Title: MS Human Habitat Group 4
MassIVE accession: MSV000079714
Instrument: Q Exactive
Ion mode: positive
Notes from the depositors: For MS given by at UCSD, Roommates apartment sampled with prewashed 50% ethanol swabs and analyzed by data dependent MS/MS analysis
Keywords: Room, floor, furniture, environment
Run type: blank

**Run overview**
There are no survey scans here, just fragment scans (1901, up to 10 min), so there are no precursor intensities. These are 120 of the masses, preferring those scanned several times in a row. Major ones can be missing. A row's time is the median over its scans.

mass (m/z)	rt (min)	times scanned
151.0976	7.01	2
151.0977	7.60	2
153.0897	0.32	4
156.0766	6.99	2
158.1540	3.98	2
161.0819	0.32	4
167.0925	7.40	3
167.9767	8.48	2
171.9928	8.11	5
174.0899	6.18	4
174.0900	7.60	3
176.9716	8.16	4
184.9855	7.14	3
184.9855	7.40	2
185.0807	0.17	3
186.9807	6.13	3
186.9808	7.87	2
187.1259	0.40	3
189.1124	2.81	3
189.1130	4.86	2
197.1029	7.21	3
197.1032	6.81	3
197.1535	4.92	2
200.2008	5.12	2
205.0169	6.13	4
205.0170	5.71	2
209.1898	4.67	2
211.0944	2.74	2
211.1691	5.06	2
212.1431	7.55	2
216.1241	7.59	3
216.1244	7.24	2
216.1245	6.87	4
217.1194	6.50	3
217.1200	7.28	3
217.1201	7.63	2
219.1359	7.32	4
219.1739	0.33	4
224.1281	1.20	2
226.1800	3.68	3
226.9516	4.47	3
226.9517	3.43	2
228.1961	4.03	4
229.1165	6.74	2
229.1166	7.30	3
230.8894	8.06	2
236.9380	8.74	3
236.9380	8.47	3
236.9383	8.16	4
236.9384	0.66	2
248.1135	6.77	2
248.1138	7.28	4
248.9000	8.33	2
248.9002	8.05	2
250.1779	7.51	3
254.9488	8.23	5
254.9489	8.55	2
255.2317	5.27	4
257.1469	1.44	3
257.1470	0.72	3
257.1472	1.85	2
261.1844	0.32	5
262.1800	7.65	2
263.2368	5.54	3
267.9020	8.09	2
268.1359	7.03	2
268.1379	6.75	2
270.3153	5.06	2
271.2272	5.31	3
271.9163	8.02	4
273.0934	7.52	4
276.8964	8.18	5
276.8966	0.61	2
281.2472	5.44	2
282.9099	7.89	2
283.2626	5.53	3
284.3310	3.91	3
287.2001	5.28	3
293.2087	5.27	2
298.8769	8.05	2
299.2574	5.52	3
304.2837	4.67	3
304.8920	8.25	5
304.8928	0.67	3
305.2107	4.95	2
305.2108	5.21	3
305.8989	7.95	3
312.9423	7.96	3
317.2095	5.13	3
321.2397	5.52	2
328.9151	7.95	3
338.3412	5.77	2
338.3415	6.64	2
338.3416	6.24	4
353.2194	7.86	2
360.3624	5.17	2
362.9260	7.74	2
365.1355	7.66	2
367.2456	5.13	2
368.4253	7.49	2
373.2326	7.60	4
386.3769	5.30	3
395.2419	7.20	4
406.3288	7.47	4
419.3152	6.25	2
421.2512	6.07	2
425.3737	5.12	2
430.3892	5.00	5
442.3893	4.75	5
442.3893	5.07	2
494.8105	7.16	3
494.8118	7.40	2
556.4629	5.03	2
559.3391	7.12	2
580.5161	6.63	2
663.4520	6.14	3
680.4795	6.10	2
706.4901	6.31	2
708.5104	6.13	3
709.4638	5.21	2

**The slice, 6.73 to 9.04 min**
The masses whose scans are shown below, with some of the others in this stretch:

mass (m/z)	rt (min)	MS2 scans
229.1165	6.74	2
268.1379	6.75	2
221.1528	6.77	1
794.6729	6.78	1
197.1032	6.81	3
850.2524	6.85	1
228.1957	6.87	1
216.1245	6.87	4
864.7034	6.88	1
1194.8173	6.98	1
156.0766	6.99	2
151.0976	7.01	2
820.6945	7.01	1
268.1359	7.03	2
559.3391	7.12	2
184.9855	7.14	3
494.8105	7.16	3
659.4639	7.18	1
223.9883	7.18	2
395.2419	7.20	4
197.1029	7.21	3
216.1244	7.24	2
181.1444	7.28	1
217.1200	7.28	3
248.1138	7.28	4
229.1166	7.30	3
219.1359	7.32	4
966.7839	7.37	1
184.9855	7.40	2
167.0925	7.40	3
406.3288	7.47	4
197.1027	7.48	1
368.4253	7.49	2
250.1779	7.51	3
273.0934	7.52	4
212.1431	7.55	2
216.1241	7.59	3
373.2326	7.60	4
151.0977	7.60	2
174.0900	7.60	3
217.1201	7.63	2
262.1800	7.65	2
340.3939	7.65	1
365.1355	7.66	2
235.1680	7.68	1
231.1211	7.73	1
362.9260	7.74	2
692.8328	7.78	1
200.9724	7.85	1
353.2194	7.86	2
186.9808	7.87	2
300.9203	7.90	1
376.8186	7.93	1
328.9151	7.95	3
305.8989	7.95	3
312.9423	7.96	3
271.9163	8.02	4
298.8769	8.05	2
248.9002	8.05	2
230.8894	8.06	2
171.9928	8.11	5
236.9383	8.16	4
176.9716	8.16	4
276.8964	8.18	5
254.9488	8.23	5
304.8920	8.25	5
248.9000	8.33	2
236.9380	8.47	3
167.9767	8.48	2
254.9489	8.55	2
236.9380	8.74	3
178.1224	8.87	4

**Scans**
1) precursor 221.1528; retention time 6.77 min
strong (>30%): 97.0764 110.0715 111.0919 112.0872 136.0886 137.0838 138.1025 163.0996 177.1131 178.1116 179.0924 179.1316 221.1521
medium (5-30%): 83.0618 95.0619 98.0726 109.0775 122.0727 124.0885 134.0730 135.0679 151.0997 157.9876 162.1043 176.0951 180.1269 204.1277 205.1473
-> Mass differences fit NH3 to 204.1277, C2H7N to 176.0951. Small ions: 138.1025 C7H12N3+, 112.0872 C5H10N3+, 110.0715 C5H8N3+. Formula: undetermined. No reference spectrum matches.

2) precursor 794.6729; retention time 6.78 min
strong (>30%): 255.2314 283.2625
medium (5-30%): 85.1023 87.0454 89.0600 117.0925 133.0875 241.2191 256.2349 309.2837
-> Ion C44H92NO10+, likely [M+NH4]+ of C44H88O10; structure open. Estimated probability 0.79.
Peaks:
- 255.2314 C16H31O2+
- 85.1023 C6H13+
Candidates for C44H88O10 [M+NH4]+, with the chance of each:
- CCCCCCCCCCCCCCCC(=O)OCCOCCOCCOCCOCCOCCOCCOCCOCCCCCCCCCCCC: 48%
- CCCCCCCCCCCCCCOCCOCCOCCOCCOCCOCCOCCOCCOC(=O)CCCCCCCCCCCCC (in silico): 5%
- not listed: 47%

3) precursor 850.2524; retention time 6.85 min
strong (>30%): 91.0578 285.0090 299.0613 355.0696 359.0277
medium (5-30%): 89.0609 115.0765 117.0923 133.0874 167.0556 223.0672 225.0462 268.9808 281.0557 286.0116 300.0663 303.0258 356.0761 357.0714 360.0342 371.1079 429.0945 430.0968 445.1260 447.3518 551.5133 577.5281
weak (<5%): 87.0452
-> Reads as siloxane background ion. Estimated probability 0.95.

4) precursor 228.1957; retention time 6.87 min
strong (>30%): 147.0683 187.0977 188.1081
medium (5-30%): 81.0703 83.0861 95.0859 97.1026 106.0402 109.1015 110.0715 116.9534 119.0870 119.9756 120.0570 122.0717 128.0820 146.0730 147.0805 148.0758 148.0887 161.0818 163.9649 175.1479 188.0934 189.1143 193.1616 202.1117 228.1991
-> Best ion formula, uncertain: C13H26NO2+. Much of the strong signal is not assigned to this ion.

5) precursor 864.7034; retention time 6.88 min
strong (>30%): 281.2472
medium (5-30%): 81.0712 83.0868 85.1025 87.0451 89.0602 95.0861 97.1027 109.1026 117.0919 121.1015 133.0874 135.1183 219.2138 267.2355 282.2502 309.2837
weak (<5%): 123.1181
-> Best ion formula, uncertain: C55H94NO6+.
Peaks:
- 281.2472 C18H33O2+
- 123.1181 C9H15+
- 121.1015 C9H13+
- 117.0919 C6H13O2+
- 95.0861 C7H11+
- 87.0451 C4H7O2+

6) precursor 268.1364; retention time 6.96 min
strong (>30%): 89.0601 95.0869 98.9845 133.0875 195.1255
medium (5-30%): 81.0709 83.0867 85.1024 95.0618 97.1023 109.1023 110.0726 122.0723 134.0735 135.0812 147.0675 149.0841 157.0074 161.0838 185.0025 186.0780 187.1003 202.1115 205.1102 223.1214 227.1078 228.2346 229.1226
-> Small ions: 135.0812 C9H11O+, 89.0601 C4H9O2+. Formula: undetermined. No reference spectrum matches.

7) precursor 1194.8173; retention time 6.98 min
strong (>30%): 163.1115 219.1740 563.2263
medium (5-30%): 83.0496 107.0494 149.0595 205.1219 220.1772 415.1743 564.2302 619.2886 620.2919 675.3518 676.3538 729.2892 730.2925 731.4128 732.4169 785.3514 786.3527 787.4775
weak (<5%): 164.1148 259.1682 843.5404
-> [M+NH4]+ of C73H108O12, probably Antioxidant 1010, CC(C)(C)c1cc(CCC(=O)OCC(COC(=O)CCc2cc(C(C)(C)C)c(O)c(C(C)(C)C)c2)(COC(=O)CCc2cc(C(C)(C)C)c(O)c(C(C)(C)C)c2)COC(=O)CCc2cc(C(C)(C)C)c(O)c(C(C)(C)C)c2)cc(C(C)(C)C)c1O. Another ion of the same compound would help confirm this. Estimated probability 0.86.
Peaks:
- 843.5404 C52H75O9+
- 787.4775 C48H67O9+
- 786.3527 C44H52NO12+
- 729.2892 C41H45O12+
- 675.3518 C40H51O9+
- 415.1743 C23H27O7+
- 219.1740 C15H23O+ (*Cc1cc(C(C)(C)C)c(O)c(C(C)(C)C)c1)
- 163.1115 C11H15O+
- 149.0595 C9H9O2+
- 107.0494 C7H7O+ hydroxybenzyl
- 83.0496 C5H7O+

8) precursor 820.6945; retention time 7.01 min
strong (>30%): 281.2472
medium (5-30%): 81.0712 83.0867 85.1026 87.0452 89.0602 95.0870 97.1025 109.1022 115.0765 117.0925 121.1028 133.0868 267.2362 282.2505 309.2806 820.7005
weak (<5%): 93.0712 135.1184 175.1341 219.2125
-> Small ions: 133.0868 C6H13O3+, 109.1022 C8H13+, 89.0602 C4H9O2+. Formula: undetermined. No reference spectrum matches.

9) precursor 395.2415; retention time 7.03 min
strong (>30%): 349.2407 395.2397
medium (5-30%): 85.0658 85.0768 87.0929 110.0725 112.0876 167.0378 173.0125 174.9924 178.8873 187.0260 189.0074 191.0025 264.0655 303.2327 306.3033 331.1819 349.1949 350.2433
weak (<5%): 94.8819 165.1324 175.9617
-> Small ions: 85.0768 C4H9N2+, 85.0658 C5H9O+. Formula: undetermined. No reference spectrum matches.

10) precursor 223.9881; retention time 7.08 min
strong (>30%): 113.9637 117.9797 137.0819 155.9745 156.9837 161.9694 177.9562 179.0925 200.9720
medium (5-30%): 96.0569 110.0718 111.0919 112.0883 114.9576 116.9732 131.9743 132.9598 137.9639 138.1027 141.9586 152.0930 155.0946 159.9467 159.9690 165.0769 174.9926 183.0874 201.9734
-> Reads as inorganic or metal-containing ion. A better scan would help confirm this. Estimated probability 0.78.

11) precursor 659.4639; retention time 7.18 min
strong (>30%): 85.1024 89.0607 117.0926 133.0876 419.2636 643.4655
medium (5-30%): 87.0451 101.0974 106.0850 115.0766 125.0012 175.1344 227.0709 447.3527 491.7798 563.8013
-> Small ions: 89.0607 C4H9O2+, 87.0451 C4H7O2+. Formula: undetermined. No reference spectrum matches.

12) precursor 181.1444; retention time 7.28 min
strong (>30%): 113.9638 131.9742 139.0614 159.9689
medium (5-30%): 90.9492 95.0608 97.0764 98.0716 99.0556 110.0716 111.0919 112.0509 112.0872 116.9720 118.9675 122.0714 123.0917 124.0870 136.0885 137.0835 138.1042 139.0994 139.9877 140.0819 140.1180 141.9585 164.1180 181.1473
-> Best ion formula, uncertain: C9H17N4+. The call may need more than this one scan. Much of the strong signal is not assigned to this ion.

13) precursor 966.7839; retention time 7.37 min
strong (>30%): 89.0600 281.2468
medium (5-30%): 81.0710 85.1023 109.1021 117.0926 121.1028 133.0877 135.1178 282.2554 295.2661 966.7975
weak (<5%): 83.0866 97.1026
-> Small ions: 135.1178 C10H15+, 109.1021 C8H13+, 89.0600 C4H9O2+. Formula: undetermined. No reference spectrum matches.

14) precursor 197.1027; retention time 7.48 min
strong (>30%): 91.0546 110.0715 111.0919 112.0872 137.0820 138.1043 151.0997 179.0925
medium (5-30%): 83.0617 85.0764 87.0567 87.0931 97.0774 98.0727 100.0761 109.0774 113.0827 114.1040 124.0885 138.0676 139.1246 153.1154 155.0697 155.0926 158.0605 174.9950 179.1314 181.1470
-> Ion C8H13N4O2+, likely [M+H]+ of C8H12N4O2; structure open. Estimated probability 0.83.
Peaks:
- 179.0925 C8H11N4O+ loss of H2O
- 155.0926 C6H11N4O+ loss of C2H2O
- 155.0697 C6H9N3O2+•
- 137.0820 C6H9N4+ loss of C2H4O2
- 113.0827 C4H9N4+ loss of C4H4O2
- 112.0872 C5H10N3+ loss of C3H3NO2
- 111.0919 C6H11N2+ loss of C2H2N2O2
- 110.0715 C5H8N3+ loss of C3H5NO2
- 100.0761 C5H10NO+ loss of C3H3N3O
- 85.0764 C4H9N2+ loss of C4H4N2O2
Candidates for C8H12N4O2 [M+H]+, with the chance of each:
- 2-acetamido-3-(1H-imidazol-5-yl)propanamide, CC(=O)NC(Cc1cnc[nH]1)C(N)=O: 9%
- N-acetyl-2-amino-3-(1H-imidazol-5-yl)propanamide, CC(=O)NC(=O)C(N)Cc1cnc[nH]1: 6%
- CC(=N)NC(Cc1cnc[nH]1)C(=O)O (in silico): 3%
- not listed: 82%

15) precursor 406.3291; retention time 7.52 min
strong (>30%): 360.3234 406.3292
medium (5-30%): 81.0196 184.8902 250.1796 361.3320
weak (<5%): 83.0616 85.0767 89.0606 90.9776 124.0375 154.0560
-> Small ions: 89.0606 C4H9O2+, 85.0767 C4H9N2+. Formula: undetermined. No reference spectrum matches.

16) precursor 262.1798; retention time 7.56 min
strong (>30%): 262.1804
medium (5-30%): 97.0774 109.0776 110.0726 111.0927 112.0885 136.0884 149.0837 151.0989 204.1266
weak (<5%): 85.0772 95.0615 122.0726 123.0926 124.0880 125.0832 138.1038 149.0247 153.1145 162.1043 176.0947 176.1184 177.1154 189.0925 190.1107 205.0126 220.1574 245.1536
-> Best ion formula, uncertain: C16H24NO2+. Estimated probability 0.81.
Peaks:
- 262.1804 C16H24NO2+ precursor
- 245.1536 C16H21O2+ loss of NH3
- 189.0925 C12H13O2+ loss of C4H11N
- 177.1154 C11H15NO+•
- 162.1043 C11H14O+•
- 151.0989 C9H13NO+•
- 149.0837 C9H11NO+•
- 136.0884 C9H12O+•
- 122.0726 C8H10O+•

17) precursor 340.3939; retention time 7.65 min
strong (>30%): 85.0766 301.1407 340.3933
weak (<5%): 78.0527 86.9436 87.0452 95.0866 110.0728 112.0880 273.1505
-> Best ion formula, uncertain: C23H50N+. A better scan would help confirm this.

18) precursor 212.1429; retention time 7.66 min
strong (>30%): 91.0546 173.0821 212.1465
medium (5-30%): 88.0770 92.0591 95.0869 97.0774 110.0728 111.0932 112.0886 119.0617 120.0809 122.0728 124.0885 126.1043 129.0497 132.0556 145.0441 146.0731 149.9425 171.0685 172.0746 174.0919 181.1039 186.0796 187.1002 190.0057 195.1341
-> Small ions: 120.0809 C8H10N+, 91.0546 C7H7+. Formula: undetermined. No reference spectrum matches.

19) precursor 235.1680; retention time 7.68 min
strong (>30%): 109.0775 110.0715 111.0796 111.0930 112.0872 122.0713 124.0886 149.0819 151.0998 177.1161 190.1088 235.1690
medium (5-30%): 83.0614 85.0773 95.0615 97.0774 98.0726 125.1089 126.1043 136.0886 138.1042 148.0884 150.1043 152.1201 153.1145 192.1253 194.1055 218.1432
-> Mass differences fit NH3 to 218.1432. Small ions: 122.0713 C6H8N3+, 112.0872 C5H10N3+, 110.0715 C5H8N3+. Formula: undetermined. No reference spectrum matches.

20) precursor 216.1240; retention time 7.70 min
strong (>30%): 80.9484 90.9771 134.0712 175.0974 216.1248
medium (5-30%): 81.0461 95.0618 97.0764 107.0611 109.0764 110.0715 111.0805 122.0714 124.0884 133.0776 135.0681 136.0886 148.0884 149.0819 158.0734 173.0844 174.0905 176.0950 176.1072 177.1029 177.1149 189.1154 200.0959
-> Best ion formula, uncertain: C11H14N5+. The call may need more than this one scan. Much of the strong signal is not assigned to this ion.

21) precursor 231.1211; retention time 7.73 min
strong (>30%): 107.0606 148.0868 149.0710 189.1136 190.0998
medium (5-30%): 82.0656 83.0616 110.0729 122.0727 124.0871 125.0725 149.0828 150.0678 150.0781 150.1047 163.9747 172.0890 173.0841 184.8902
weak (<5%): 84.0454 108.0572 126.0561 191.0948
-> Small ions: 149.0828 C7H9N4+, 148.0868 C8H10N3+, 124.0871 C6H10N3+, 107.0606 C6H7N2+, 82.0656 C5H8N+. Formula: undetermined. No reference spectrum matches.

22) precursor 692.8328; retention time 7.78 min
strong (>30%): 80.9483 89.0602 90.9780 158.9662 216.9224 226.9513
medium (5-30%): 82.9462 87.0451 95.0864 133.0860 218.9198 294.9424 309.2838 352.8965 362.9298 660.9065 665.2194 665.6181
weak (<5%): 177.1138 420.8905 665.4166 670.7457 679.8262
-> Reads as inorganic or metal-containing ion. Estimated probability 0.80.

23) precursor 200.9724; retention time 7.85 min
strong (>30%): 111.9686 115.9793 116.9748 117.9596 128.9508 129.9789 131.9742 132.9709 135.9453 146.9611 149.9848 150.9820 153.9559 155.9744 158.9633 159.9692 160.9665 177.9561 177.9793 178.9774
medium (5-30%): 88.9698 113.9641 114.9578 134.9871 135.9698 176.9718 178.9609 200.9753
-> Reads as inorganic or metal-containing ion. Estimated probability 0.80.

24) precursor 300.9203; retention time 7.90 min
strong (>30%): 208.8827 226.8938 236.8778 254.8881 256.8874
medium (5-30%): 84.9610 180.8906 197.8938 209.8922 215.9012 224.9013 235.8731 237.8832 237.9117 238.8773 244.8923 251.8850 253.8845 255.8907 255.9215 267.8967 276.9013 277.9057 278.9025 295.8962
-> Reads as inorganic or metal-containing ion. Estimated probability 0.80.

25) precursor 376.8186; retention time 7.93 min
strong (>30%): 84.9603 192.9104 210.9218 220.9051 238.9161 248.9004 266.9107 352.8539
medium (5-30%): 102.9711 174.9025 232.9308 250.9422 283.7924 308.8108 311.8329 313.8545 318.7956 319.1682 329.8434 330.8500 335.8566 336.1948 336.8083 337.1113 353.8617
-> Reads as inorganic or metal-containing ion. Estimated probability 0.80.

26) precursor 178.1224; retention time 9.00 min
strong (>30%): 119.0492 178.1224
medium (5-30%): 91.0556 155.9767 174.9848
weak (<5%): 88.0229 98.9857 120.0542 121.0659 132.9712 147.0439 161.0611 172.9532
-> Best ion formula, uncertain: C11H16NO+.

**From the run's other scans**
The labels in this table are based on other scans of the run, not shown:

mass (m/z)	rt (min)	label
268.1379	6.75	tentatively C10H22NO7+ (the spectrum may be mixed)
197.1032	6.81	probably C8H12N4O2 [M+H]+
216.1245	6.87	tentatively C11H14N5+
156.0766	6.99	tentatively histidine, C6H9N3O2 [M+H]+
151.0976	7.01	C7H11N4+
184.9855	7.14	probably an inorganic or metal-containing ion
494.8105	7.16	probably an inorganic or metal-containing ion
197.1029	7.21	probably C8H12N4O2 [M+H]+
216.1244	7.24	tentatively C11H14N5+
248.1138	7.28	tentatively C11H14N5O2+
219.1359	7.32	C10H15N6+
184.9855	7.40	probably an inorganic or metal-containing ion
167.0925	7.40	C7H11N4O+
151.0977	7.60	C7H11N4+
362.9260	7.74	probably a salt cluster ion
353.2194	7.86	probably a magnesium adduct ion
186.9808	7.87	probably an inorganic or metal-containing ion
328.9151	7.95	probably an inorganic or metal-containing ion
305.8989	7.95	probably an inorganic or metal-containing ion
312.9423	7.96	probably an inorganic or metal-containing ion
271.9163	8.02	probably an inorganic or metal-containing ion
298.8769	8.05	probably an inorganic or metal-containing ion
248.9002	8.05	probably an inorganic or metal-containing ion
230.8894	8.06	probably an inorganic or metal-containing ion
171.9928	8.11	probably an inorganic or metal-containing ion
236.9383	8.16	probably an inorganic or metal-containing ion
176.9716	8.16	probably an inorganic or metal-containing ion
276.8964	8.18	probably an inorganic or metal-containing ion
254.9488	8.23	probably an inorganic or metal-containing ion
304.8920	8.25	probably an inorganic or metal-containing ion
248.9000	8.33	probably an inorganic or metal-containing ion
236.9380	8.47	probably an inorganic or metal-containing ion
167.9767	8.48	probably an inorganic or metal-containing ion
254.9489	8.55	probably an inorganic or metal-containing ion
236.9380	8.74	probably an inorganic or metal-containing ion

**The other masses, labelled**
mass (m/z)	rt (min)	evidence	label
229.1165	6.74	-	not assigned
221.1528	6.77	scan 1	not assigned
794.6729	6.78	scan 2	probably C44H88O10 [M+NH4]+
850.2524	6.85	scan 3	probably a siloxane background ion
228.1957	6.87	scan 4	tentatively C13H26NO2+ (the spectrum may be mixed)
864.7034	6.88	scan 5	tentatively C55H94NO6+
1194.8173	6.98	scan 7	likely Antioxidant 1010, C73H108O12 [M+NH4]+, usually a lab contaminant
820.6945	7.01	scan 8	not assigned
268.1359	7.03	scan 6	not assigned
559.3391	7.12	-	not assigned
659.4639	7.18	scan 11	not assigned
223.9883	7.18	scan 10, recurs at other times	probably an inorganic or metal-containing ion (perhaps background, or a peak's tail)
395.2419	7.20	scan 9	not assigned
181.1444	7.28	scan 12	tentatively C9H17N4+ (the spectrum may be mixed)
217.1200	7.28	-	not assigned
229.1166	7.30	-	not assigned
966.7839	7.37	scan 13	not assigned
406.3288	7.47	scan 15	not assigned
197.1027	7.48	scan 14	probably C8H12N4O2 [M+H]+
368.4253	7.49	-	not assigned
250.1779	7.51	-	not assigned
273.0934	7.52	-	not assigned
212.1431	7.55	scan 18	not assigned
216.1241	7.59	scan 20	tentatively C11H14N5+ (the spectrum may be mixed)
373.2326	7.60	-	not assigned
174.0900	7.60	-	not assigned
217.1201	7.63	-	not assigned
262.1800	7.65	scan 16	tentatively C16H24NO2+
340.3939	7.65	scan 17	tentatively C23H50N+
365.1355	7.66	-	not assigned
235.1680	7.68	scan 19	not assigned
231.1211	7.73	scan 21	not assigned
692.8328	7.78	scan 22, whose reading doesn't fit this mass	not assigned
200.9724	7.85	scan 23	probably an inorganic or metal-containing ion
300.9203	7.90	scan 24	probably an inorganic or metal-containing ion
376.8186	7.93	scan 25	probably an inorganic or metal-containing ion
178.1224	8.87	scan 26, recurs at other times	tentatively C11H16NO+ (perhaps background, or a peak's tail)